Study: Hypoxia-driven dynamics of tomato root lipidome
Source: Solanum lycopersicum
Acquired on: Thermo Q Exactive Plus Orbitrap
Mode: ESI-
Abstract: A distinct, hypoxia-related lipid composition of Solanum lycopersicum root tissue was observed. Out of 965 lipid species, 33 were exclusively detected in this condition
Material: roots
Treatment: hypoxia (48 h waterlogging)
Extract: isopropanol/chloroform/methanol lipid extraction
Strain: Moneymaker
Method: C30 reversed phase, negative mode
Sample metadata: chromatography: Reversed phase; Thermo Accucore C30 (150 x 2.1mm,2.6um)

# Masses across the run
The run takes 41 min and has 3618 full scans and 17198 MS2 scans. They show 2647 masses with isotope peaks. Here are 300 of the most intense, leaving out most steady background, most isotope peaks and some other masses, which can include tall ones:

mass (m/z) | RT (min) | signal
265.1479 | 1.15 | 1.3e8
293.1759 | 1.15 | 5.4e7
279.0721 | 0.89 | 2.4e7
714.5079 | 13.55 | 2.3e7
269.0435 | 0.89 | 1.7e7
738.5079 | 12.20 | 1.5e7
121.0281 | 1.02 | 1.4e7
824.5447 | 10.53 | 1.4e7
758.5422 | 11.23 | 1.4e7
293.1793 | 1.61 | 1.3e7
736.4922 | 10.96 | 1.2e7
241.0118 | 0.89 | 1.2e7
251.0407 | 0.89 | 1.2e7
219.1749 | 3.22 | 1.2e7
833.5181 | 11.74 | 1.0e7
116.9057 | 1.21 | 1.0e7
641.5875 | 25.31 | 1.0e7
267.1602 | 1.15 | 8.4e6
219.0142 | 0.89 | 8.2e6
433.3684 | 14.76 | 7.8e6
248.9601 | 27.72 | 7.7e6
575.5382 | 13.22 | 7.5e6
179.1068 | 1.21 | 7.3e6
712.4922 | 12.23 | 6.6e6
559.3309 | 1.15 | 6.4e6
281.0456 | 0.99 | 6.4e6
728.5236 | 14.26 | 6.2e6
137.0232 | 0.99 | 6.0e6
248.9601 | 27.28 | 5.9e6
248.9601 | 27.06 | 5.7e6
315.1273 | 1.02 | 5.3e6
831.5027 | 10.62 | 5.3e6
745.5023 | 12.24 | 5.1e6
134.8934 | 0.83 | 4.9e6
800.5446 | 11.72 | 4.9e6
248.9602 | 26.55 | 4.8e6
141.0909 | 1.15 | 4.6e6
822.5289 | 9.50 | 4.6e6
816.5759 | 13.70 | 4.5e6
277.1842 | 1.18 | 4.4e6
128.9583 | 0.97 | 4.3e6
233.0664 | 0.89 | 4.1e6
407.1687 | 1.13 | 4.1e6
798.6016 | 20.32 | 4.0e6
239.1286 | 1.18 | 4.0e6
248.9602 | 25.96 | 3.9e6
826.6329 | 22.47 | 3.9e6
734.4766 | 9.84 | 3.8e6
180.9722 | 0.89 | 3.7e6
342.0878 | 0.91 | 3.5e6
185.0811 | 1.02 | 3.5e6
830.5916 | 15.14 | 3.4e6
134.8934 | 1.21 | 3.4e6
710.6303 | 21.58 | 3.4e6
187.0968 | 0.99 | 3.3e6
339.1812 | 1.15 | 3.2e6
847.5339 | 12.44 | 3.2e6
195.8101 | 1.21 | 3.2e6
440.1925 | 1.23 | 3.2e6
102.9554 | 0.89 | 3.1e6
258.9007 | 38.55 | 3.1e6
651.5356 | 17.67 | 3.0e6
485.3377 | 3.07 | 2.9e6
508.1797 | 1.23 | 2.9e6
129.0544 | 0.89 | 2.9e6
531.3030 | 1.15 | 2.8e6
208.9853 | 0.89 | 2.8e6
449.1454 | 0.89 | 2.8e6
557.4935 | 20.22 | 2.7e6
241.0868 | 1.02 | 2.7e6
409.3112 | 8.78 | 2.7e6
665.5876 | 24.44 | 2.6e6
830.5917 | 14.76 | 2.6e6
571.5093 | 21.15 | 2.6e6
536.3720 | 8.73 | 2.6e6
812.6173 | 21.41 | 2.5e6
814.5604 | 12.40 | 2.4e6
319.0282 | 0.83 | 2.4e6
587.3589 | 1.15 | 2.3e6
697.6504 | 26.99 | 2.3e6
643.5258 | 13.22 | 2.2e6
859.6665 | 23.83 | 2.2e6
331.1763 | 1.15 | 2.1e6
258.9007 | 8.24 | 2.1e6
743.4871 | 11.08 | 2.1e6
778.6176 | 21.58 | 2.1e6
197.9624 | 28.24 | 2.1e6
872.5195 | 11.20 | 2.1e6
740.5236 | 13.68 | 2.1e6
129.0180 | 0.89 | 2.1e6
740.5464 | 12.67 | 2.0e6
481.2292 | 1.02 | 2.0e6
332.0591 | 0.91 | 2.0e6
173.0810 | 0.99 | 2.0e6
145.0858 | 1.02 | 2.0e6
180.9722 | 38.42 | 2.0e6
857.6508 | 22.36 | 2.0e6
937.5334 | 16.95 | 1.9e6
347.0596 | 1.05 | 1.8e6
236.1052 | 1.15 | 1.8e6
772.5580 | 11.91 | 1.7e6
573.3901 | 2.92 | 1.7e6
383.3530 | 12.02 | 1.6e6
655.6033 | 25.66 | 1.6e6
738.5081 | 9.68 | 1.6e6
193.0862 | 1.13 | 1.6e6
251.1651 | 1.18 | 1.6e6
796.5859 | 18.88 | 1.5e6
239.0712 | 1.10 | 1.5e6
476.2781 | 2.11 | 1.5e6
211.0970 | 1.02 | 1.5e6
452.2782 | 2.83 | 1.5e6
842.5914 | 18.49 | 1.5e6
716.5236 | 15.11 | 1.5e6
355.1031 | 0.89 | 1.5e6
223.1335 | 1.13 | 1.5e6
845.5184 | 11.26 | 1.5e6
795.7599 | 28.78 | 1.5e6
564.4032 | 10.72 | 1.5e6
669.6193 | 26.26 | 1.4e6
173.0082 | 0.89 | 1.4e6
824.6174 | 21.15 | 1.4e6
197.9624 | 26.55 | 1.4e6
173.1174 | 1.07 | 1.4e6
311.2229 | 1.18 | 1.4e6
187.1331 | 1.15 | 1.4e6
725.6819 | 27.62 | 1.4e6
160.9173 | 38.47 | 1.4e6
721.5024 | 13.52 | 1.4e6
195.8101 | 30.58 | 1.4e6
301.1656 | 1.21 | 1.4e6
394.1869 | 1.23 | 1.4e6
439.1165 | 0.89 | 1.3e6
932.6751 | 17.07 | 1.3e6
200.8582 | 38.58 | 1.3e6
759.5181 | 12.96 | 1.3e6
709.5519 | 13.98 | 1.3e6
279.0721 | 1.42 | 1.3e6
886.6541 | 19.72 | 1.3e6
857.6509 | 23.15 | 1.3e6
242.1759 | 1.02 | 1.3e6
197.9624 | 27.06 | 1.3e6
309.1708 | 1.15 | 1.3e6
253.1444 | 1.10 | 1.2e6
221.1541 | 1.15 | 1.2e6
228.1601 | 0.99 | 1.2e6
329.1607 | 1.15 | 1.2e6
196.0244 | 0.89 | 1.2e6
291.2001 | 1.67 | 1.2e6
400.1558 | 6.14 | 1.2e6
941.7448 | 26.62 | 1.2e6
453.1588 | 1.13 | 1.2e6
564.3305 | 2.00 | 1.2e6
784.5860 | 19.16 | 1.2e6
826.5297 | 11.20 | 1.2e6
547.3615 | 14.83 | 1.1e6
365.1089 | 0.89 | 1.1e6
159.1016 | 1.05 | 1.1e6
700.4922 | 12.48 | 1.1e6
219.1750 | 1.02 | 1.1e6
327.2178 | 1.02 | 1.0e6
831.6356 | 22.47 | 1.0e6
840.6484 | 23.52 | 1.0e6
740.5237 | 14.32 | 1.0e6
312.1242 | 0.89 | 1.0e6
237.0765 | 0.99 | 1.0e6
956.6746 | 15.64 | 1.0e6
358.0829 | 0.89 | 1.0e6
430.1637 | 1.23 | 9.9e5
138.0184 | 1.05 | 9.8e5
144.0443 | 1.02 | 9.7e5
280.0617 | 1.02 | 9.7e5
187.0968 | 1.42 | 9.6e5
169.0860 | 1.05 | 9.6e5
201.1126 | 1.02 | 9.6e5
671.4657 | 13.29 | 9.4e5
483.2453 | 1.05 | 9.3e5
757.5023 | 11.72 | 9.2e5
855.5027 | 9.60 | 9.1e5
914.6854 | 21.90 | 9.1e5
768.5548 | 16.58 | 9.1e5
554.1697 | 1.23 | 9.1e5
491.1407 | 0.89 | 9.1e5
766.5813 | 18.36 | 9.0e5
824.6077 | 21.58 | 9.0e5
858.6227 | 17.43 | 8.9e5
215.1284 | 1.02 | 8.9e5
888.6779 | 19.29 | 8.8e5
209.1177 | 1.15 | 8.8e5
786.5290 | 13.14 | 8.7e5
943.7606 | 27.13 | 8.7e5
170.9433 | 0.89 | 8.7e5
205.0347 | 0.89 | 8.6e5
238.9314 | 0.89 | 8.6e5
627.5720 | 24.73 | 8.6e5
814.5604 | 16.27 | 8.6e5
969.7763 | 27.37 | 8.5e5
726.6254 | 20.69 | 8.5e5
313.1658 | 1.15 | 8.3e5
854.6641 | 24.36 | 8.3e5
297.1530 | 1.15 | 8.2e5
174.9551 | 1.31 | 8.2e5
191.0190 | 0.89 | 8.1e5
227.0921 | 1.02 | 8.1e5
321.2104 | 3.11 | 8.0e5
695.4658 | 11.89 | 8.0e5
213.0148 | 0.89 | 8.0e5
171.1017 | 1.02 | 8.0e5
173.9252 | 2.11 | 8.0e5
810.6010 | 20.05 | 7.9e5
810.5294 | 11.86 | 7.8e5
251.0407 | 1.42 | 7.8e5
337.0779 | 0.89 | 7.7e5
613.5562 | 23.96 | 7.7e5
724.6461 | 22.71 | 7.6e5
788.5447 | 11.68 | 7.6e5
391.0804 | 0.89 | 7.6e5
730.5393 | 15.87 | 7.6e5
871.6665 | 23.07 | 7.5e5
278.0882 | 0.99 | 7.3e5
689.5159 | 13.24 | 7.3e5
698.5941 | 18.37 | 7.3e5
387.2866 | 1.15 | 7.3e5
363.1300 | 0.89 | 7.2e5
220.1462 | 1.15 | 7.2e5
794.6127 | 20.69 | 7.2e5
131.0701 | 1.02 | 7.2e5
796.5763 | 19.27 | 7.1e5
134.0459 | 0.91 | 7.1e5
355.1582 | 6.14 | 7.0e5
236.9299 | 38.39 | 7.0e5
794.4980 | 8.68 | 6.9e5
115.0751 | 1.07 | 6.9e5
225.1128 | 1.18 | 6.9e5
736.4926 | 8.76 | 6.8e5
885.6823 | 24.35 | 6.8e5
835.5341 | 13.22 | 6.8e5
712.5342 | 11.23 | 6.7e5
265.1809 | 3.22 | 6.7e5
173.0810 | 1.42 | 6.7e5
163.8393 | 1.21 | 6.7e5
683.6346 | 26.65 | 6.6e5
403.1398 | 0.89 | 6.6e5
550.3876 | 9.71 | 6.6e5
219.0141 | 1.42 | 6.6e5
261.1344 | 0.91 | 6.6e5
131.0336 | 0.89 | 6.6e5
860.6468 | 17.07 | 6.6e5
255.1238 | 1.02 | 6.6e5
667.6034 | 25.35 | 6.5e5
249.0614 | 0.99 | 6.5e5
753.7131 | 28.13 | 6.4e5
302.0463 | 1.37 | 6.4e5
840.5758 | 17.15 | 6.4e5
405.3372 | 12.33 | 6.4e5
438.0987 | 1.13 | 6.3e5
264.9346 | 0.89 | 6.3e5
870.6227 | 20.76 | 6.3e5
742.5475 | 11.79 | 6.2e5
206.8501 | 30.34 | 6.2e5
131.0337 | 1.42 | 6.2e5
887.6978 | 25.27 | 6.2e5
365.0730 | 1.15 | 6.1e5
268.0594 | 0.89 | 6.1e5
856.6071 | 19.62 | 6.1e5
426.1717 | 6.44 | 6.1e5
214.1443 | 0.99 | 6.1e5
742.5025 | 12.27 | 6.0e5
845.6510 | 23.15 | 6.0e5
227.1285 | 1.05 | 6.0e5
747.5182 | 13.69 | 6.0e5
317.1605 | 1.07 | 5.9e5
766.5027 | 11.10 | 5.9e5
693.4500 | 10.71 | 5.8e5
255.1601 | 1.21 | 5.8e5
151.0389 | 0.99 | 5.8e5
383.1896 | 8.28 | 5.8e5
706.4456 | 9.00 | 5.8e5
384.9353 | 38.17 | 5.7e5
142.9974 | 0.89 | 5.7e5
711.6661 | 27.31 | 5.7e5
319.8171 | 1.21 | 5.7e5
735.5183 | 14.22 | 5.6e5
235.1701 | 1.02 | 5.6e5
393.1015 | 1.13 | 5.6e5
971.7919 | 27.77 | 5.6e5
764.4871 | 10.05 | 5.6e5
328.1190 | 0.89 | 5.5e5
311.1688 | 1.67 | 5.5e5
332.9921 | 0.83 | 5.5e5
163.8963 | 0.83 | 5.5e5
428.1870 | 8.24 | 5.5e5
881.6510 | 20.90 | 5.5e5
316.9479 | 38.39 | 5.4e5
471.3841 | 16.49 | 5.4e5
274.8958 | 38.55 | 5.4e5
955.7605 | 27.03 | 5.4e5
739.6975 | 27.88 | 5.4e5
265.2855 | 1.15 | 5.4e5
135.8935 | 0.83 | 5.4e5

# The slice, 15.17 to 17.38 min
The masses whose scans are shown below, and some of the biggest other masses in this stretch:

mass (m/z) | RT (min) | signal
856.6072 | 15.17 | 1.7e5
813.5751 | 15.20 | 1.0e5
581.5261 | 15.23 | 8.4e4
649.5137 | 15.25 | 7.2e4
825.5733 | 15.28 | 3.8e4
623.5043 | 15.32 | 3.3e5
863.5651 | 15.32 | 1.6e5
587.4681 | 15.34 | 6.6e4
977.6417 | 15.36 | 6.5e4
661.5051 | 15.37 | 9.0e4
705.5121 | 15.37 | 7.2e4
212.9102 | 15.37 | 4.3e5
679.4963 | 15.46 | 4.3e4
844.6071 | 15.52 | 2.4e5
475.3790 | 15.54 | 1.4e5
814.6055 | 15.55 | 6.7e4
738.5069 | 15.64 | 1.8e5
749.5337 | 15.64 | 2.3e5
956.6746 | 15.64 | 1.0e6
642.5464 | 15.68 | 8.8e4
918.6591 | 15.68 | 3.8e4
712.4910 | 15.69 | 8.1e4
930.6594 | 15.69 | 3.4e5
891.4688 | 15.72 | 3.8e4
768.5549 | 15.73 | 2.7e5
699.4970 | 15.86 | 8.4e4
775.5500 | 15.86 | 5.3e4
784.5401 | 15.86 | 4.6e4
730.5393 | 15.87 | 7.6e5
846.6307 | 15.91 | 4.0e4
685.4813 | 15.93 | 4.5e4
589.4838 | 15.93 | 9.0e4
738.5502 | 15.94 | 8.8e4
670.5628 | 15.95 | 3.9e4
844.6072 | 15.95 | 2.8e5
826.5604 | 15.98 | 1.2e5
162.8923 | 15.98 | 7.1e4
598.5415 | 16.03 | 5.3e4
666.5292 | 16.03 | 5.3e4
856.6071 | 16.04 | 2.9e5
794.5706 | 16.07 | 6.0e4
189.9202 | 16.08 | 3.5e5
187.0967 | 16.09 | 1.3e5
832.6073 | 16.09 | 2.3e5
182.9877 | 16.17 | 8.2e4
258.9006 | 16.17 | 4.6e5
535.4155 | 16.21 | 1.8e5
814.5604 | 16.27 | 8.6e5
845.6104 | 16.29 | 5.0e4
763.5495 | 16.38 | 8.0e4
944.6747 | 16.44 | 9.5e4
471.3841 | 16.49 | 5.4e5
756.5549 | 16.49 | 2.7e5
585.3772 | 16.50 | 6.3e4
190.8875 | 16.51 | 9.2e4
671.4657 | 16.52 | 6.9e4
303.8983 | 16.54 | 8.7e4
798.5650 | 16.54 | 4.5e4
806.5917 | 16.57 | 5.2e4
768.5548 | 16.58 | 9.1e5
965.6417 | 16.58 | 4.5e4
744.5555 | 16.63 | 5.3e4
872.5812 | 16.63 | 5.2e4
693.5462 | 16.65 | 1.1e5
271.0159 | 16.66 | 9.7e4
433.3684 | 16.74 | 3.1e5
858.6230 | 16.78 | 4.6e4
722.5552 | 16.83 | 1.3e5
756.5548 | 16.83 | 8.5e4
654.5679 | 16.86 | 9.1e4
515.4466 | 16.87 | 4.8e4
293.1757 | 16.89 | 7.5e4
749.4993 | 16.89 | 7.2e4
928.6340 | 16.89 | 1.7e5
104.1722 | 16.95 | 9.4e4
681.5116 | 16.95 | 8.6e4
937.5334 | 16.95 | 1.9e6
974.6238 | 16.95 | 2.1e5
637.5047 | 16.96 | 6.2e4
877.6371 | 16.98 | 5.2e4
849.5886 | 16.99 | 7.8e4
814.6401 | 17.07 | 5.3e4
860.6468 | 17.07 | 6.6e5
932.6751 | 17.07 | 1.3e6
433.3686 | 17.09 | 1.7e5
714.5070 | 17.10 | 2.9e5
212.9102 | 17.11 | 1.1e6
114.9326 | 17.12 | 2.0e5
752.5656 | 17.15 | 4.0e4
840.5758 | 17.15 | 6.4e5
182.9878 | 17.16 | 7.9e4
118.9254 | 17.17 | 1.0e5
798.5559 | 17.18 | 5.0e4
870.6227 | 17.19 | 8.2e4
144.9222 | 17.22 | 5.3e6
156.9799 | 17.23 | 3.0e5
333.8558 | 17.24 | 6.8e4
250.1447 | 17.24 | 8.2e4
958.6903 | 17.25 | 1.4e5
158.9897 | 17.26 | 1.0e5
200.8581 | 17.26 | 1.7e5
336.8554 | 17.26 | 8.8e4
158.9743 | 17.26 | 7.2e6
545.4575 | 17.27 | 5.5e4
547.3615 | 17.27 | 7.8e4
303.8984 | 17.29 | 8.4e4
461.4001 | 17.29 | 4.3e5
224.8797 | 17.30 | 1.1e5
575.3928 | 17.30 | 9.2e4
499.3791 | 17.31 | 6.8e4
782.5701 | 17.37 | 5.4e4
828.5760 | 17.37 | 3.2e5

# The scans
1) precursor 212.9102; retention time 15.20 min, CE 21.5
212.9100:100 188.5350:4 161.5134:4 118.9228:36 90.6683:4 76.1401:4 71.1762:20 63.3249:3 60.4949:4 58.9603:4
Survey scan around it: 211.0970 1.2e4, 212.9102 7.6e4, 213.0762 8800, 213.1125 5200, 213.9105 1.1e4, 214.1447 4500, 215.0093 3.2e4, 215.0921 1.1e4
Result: Reads as inorganic or metal-containing ion. A better scan would help confirm this.

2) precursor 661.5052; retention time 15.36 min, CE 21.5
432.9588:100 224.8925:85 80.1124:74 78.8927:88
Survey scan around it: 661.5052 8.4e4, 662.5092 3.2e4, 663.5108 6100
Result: Reads as inorganic or metal-containing ion.

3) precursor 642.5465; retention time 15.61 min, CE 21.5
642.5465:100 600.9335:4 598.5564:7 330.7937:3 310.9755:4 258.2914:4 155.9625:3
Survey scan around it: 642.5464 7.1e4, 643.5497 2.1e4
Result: Reads as inorganic or metal-containing ion.

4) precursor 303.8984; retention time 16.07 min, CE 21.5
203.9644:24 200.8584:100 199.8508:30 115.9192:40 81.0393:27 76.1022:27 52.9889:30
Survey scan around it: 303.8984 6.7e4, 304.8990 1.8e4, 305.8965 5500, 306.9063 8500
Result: Reads as inorganic or metal-containing ion.

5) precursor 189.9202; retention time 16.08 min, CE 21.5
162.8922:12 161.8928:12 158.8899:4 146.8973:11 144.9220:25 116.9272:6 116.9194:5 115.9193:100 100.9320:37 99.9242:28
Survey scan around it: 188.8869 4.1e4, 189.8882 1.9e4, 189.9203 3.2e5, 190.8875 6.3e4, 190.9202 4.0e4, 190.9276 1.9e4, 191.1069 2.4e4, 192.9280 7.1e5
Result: Reads as inorganic or metal-containing ion.

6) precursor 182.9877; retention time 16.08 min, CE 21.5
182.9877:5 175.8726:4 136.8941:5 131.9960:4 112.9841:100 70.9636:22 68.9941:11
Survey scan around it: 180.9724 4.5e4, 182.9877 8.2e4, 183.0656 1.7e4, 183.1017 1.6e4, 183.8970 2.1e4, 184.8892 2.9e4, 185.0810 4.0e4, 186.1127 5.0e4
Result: Reads as inorganic or metal-containing ion.

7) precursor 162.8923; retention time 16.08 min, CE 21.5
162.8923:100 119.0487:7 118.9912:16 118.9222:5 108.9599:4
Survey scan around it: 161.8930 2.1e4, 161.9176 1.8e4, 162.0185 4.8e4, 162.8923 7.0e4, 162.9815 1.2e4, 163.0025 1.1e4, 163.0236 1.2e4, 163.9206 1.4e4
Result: Reads as inorganic or metal-containing ion. A better scan would help confirm this.

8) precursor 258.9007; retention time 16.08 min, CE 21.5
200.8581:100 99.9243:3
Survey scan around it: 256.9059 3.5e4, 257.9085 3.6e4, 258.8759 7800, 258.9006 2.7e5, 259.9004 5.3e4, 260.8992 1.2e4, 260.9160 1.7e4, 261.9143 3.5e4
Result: Reads as inorganic or metal-containing ion.

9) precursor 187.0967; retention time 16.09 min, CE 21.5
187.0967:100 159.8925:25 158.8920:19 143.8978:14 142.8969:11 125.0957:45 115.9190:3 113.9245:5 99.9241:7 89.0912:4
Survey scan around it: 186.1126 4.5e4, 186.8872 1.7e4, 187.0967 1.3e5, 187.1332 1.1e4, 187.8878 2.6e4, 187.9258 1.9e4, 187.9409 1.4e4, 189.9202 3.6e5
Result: Reads as inorganic or metal-containing ion. A better scan would help confirm this.

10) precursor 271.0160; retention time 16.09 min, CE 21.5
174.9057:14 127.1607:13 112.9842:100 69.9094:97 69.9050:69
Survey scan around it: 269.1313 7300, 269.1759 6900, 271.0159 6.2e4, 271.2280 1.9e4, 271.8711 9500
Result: Reads as inorganic or metal-containing ion. A better scan would help confirm this.

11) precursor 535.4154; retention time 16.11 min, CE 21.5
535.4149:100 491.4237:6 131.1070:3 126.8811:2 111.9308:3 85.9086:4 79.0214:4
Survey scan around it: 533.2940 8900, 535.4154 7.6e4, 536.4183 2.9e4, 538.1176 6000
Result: Composition C36H55O3-; not identified further. A better scan would help confirm this.

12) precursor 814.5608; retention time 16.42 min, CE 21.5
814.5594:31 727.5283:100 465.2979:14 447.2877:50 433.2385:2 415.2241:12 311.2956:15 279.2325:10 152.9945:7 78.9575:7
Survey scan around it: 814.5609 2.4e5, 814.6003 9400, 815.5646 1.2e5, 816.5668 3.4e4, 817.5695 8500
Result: Composition C44H81NO10P-; not identified further. Likely class: Glycerophospholipids.
Peak assignments:
279.2325 C18H31O2-
311.2956 C20H39O2-
415.2241 C21H36O6P-
447.2877 C23H44O6P-
465.2979 C23H46O7P-
727.5283 C41H76O8P- (C3H5NO2 lost)
814.5594 C44H81NO10P- (precursor)

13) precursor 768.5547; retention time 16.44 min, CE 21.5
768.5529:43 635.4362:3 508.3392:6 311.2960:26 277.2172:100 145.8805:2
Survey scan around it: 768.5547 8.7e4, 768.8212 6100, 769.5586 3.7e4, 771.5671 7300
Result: C43H79NO8P-; most likely C43H80NO8P as [M-H]-. No structure assigned. Likely class: Glycerophospholipids.
Peak assignments:
277.2172 C18H29O2-
311.2960 C20H39O2-
508.3392 C25H51NO7P-
768.5529 C43H79NO8P- (precursor)

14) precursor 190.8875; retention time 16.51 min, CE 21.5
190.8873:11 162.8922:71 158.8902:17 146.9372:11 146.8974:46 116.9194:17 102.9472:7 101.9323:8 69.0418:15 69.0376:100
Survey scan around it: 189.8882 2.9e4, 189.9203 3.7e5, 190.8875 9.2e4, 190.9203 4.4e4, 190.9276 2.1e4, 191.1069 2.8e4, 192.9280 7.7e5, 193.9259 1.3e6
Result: Reads as inorganic or metal-containing ion. The spectrum may be mixed.

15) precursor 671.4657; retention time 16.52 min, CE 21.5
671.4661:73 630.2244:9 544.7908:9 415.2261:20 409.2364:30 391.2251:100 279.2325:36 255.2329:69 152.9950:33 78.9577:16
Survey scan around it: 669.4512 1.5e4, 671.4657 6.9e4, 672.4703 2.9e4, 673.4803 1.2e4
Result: phosphatidic acid; PA 16:0_18:2; C37H69O8P; [M-H]-.
Peak assignments:
152.9950 C3H6O5P-
255.2329 C16H31O2-
279.2325 C18H31O2-
391.2251 C19H36O6P-
409.2364 C19H38O7P-
415.2261 C21H36O6P-
671.4661 C37H68O8P- (precursor)

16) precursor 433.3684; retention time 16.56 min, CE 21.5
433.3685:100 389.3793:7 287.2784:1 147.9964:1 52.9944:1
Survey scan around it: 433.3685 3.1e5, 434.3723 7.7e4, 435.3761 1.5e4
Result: Composition C28H49O3-; not identified further.
Peak assignments:
389.3793 C27H49O- (CO2 lost)
433.3685 C28H49O3- (precursor)

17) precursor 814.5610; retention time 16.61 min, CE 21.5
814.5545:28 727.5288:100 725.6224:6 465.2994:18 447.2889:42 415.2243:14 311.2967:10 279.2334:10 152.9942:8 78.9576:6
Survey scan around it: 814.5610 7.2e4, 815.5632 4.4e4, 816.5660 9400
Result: Composition C44H81NO10P-; not identified further.
Peak assignments:
279.2334 C18H31O2-
415.2243 C21H36O6P-
465.2994 C23H46O7P-
727.5288 C41H76O8P- (C3H5NO2 lost)
814.5545 C44H81NO10P- (precursor)

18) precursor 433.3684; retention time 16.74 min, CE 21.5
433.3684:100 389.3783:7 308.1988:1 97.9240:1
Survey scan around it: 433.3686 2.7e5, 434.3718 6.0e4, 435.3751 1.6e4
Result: Composition C28H49O3-; not identified further.
Peak assignments:
389.3783 C27H49O- (CO2 lost)
433.3684 C28H49O3- (precursor)

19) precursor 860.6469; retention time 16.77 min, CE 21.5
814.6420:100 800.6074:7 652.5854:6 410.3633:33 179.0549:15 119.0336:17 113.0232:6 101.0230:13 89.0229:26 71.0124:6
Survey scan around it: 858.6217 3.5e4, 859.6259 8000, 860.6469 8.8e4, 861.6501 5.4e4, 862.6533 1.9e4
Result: Composition C47H90NO12-; not identified further. Likely class: Sphingolipids.
Peak assignments:
410.3633 C25H48NO3-
814.6420 C46H88NO10- (CH2O2 lost)

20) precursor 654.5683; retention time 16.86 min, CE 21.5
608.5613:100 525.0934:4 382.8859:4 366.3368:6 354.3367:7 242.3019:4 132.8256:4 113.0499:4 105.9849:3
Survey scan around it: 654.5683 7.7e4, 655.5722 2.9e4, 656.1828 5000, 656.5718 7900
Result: Composition C39H76NO6-; not identified further. Likely class: Sphingolipids.
Peak assignments:
354.3367 C22H44NO2-
366.3368 C23H44NO2-
608.5613 C38H74NO4- (CH2O2 lost)

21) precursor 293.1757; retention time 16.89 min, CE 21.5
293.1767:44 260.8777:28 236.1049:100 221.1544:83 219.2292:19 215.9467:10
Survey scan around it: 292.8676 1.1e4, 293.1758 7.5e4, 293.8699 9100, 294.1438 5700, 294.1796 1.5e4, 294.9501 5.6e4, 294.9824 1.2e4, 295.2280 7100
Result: Composition C17H25O4-; not identified further.
Peak assignments:
221.1544 C14H21O2- (C3H4O2 lost)
236.1049 C13H16O4-•
293.1767 C17H25O4- (precursor)

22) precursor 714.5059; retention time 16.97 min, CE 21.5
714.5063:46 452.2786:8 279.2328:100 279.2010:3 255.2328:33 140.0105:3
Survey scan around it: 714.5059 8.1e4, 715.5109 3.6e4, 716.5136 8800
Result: The fragments point to phosphatidylethanolamine: PE 16:0_18:2, C39H74NO8P, [M-H]-.
Peak assignments:
255.2328 C16H31O2-
279.2328 C18H31O2-
452.2786 C21H43NO7P-
714.5063 C39H73NO8P- (precursor)

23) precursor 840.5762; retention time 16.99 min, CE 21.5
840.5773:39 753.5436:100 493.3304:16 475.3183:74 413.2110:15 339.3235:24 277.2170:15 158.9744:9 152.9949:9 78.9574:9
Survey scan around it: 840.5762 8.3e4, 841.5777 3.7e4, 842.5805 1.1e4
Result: C46H83NO10P-; most likely C46H84NO10P as [M-H]-. No structure assigned. Likely class: Glycerophospholipids.
Peak assignments:
152.9949 C3H6O5P-
277.2170 C18H29O2-
413.2110 C28H29O3-
475.3183 C25H48O6P-
493.3304 C25H50O7P-
753.5436 C43H78O8P- (C3H5NO2 lost)
840.5773 C46H83NO10P- (precursor)

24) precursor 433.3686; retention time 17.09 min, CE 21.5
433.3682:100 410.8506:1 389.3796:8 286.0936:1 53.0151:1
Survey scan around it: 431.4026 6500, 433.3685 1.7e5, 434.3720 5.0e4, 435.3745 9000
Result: Composition C28H49O3-; not identified further.
Peak assignments:
389.3796 C27H49O- (CO2 lost)
433.3682 C28H49O3- (precursor)

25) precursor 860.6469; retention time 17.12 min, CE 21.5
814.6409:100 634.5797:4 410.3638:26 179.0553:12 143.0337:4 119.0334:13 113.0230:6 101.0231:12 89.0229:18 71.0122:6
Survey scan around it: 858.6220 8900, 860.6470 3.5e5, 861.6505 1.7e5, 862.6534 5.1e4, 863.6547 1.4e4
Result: Composition C47H90NO12-; not identified further. Likely class: Sphingolipids.
Peak assignments:
179.0553 C6H11O6-
410.3638 C25H48NO3-
814.6409 C46H88NO10- (CH2O2 lost)

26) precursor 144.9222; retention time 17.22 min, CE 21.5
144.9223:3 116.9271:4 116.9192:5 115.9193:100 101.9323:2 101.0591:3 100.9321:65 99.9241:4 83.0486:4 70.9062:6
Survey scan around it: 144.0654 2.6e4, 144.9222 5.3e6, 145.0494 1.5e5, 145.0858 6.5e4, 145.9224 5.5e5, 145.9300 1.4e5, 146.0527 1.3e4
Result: Reads as inorganic or metal-containing ion.

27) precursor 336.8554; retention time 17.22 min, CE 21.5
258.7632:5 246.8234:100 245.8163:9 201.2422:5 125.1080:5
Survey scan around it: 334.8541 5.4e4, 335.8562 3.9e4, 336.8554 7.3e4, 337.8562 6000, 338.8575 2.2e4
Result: Reads as inorganic or metal-containing ion.

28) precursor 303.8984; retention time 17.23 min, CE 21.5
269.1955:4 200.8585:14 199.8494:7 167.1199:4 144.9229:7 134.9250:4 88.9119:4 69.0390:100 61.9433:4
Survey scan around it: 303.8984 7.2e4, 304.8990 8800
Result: Reads as inorganic or metal-containing ion. A better scan would help confirm this.

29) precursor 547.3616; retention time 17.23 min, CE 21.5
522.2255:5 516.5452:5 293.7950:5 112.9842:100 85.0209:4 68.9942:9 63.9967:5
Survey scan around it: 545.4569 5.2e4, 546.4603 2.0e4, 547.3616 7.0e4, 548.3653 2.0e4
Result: Composition C30H50F3O5-; not identified further. Another ion of the same compound would help confirm this.

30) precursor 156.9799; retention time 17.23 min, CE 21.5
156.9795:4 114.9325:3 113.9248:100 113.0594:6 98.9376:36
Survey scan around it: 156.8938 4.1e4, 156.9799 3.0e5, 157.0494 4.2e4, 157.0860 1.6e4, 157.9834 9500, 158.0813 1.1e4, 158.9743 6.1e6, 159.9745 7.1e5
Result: Reads as inorganic or metal-containing ion.

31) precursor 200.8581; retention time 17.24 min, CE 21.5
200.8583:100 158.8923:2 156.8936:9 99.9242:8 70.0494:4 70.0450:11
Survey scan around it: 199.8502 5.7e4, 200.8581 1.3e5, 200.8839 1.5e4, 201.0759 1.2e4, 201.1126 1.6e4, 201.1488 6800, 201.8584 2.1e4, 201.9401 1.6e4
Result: Reads as inorganic or metal-containing ion. A better scan would help confirm this.

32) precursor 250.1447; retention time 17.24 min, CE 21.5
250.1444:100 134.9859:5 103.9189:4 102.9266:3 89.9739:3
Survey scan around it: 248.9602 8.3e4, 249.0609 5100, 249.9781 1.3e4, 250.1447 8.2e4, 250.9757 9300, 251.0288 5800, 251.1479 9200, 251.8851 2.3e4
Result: Reads as inorganic or metal-containing ion. A better scan would help confirm this.

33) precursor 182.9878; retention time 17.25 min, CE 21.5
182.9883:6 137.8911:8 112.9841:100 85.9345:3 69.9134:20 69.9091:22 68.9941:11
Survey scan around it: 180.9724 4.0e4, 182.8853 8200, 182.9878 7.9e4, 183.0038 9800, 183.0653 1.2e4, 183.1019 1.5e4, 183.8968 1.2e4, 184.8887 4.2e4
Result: Reads as inorganic or metal-containing ion. A better scan would help confirm this.

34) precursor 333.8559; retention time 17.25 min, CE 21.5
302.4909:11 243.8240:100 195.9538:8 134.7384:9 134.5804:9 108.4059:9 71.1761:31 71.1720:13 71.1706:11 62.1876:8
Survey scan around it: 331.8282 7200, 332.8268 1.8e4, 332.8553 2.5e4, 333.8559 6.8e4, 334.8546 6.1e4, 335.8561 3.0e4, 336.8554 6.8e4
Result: Reads as inorganic or metal-containing ion. A better scan would help confirm this.

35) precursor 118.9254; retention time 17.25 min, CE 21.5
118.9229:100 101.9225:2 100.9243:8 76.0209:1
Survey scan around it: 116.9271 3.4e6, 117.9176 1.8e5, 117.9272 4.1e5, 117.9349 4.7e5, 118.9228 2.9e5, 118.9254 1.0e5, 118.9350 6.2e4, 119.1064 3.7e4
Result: Reads as inorganic or metal-containing ion. A better scan would help confirm this.

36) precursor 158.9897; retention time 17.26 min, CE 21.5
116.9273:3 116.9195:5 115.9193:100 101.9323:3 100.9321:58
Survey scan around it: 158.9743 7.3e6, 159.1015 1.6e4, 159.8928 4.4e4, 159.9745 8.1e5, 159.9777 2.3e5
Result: Reads as inorganic or metal-containing ion. The spectrum may be mixed.

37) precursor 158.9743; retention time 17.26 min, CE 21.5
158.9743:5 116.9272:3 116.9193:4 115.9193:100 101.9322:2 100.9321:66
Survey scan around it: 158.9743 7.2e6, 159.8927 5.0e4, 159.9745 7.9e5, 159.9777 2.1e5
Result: Reads as inorganic or metal-containing ion.

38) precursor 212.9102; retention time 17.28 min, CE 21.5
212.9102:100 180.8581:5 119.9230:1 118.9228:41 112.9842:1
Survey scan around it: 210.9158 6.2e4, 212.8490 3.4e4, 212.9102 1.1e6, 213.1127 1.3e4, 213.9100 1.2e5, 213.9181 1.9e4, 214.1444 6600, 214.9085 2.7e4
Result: Reads as inorganic or metal-containing ion.

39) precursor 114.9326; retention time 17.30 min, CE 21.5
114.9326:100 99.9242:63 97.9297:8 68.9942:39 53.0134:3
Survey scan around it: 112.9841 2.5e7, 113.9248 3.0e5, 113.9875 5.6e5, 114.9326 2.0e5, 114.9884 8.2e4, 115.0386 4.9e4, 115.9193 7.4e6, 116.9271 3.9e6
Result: Reads as inorganic or metal-containing ion. A better scan would help confirm this.

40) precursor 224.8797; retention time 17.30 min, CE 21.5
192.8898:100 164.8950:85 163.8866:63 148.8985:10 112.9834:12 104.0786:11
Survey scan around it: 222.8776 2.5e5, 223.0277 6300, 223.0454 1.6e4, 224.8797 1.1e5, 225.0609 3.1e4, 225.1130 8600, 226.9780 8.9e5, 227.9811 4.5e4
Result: Reads as inorganic or metal-containing ion.

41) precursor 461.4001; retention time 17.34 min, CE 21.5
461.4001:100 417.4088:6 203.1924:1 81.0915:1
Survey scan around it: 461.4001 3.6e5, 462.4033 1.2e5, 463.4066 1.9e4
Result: Composition C30H53O3-; not identified further. Likely class: Fatty Acyls.
Peak assignments:
417.4088 C29H53O- (CO2 lost)
461.4001 C30H53O3- (precursor)

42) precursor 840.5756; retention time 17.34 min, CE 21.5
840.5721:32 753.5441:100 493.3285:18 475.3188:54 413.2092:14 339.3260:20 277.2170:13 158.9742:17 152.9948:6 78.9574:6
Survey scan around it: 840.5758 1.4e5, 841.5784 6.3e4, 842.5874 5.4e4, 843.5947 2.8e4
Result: C46H83NO10P-; most likely C46H84NO10P as [M-H]-. No structure assigned. Likely class: Glycerophospholipids.
Peak assignments:
152.9948 C3H6O5P-
277.2170 C18H29O2-
339.3260 C22H43O2-
413.2092 C21H34O6P-
475.3188 C25H48O6P-
493.3285 C25H50O7P-
753.5441 C43H78O8P- (C3H5NO2 lost)
840.5721 C46H83NO10P- (precursor)

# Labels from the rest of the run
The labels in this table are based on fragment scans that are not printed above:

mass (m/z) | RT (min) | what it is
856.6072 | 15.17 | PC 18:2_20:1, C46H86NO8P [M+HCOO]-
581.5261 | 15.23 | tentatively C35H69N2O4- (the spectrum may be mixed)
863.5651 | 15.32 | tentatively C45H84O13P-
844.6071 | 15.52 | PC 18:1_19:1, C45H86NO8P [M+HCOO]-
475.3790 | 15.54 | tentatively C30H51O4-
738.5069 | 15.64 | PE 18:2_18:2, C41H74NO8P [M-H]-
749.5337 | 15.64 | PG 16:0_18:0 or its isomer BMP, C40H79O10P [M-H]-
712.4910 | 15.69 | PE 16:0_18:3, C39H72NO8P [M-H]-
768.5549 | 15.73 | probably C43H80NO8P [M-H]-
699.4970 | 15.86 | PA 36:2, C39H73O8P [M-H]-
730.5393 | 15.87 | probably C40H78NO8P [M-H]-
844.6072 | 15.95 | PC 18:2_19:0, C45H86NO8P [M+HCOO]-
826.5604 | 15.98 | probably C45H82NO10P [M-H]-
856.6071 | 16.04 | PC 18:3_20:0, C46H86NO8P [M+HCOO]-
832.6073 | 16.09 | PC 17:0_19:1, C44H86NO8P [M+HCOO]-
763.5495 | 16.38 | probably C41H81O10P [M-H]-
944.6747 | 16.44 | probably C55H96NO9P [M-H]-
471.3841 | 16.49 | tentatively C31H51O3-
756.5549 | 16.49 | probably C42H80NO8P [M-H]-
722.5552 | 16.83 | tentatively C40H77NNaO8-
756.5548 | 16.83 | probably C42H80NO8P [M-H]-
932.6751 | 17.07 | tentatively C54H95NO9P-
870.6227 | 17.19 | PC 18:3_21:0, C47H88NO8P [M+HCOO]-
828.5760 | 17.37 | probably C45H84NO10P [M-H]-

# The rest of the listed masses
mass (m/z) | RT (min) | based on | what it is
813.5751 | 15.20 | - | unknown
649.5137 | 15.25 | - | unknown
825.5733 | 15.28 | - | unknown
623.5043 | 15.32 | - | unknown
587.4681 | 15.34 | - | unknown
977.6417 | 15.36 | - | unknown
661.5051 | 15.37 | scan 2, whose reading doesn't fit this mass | unknown
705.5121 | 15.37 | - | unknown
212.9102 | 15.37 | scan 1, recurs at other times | probably an inorganic or metal-containing ion (perhaps background, or a peak's tail)
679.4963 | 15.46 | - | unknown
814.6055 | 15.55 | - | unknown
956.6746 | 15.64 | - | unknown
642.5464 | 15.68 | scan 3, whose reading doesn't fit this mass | unknown
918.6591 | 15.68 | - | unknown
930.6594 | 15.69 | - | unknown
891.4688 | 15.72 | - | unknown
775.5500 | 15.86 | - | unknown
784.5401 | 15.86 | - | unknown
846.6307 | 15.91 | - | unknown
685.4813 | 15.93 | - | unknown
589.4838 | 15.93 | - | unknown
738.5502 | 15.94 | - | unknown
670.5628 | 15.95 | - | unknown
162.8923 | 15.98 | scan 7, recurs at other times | probably an inorganic or metal-containing ion (perhaps background, or a peak's tail)
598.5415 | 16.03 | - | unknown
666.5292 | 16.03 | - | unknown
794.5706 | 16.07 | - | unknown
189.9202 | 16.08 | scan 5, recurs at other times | probably an inorganic or metal-containing ion (perhaps background, or a peak's tail)
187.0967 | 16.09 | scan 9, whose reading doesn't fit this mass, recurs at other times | unknown (perhaps background, or a peak's tail)
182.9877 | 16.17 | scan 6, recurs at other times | probably an inorganic or metal-containing ion (perhaps background, or a peak's tail)
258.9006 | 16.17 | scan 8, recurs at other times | probably an inorganic or metal-containing ion (perhaps background, or a peak's tail)
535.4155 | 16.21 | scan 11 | probably C36H55O3-
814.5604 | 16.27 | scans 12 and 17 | C44H81NO10P-
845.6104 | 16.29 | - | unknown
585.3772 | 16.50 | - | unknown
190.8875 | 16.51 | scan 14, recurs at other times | probably an inorganic or metal-containing ion (perhaps background, or a peak's tail)
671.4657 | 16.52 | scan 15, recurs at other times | PA 16:0_18:2, C37H69O8P [M-H]- (perhaps background, or a peak's tail)
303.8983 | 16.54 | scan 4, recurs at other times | probably an inorganic or metal-containing ion (perhaps background, or a peak's tail)
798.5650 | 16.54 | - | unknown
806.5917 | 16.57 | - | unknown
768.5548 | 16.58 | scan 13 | probably C43H80NO8P [M-H]-
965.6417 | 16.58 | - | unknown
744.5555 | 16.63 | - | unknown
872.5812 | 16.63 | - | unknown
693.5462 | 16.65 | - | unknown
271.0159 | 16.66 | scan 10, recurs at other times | probably an inorganic or metal-containing ion (perhaps background, or a peak's tail)
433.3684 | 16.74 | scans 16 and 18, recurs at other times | C28H49O3- (perhaps background, or a peak's tail)
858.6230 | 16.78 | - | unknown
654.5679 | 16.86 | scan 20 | C39H76NO6-
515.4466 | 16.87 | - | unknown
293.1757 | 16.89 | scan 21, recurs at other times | C17H25O4- (perhaps background, or a peak's tail)
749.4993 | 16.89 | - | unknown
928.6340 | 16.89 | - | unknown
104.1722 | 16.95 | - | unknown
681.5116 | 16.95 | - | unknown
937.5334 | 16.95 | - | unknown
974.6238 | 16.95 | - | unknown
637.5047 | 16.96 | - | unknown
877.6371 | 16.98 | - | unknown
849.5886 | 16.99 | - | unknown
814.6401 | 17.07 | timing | probably an in-source fragment of the molecule that gives 860.6468 (C47H90NO12-)
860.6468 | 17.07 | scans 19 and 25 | C47H90NO12-
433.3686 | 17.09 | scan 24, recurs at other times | C28H49O3- (perhaps background, or a peak's tail)
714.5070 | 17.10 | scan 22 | PE 16:0_18:2, C39H74NO8P [M-H]-
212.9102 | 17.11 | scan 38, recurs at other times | probably an inorganic or metal-containing ion (perhaps background, or a peak's tail)
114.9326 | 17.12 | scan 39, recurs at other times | probably an inorganic or metal-containing ion (perhaps background, or a peak's tail)
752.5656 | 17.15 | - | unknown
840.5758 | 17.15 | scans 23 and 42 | probably C46H84NO10P [M-H]-
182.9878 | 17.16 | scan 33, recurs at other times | probably an inorganic or metal-containing ion (perhaps background, or a peak's tail)
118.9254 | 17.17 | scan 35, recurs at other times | probably an inorganic or metal-containing ion (perhaps background, or a peak's tail)
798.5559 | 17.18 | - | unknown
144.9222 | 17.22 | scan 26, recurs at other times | probably an inorganic or metal-containing ion (perhaps background, or a peak's tail)
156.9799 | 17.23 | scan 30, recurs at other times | probably an inorganic or metal-containing ion (perhaps background, or a peak's tail)
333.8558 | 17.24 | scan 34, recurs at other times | probably an inorganic or metal-containing ion (perhaps background, or a peak's tail)
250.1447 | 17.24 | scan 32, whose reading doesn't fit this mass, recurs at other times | unknown (perhaps background, or a peak's tail)
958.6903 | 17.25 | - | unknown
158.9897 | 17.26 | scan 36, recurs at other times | probably an inorganic or metal-containing ion (perhaps background, or a peak's tail)
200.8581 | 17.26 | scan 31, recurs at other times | probably an inorganic or metal-containing ion (perhaps background, or a peak's tail)
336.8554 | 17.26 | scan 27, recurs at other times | probably an inorganic or metal-containing ion (perhaps background, or a peak's tail)
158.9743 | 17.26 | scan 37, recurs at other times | probably an inorganic or metal-containing ion (perhaps background, or a peak's tail)
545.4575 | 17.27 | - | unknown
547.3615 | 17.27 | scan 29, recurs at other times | probably C30H50F3O5- (perhaps background, or a peak's tail)
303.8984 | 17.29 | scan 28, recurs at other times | probably an inorganic or metal-containing ion (perhaps background, or a peak's tail)
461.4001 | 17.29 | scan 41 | C30H53O3-
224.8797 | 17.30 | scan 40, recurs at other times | probably an inorganic or metal-containing ion (perhaps background, or a peak's tail)
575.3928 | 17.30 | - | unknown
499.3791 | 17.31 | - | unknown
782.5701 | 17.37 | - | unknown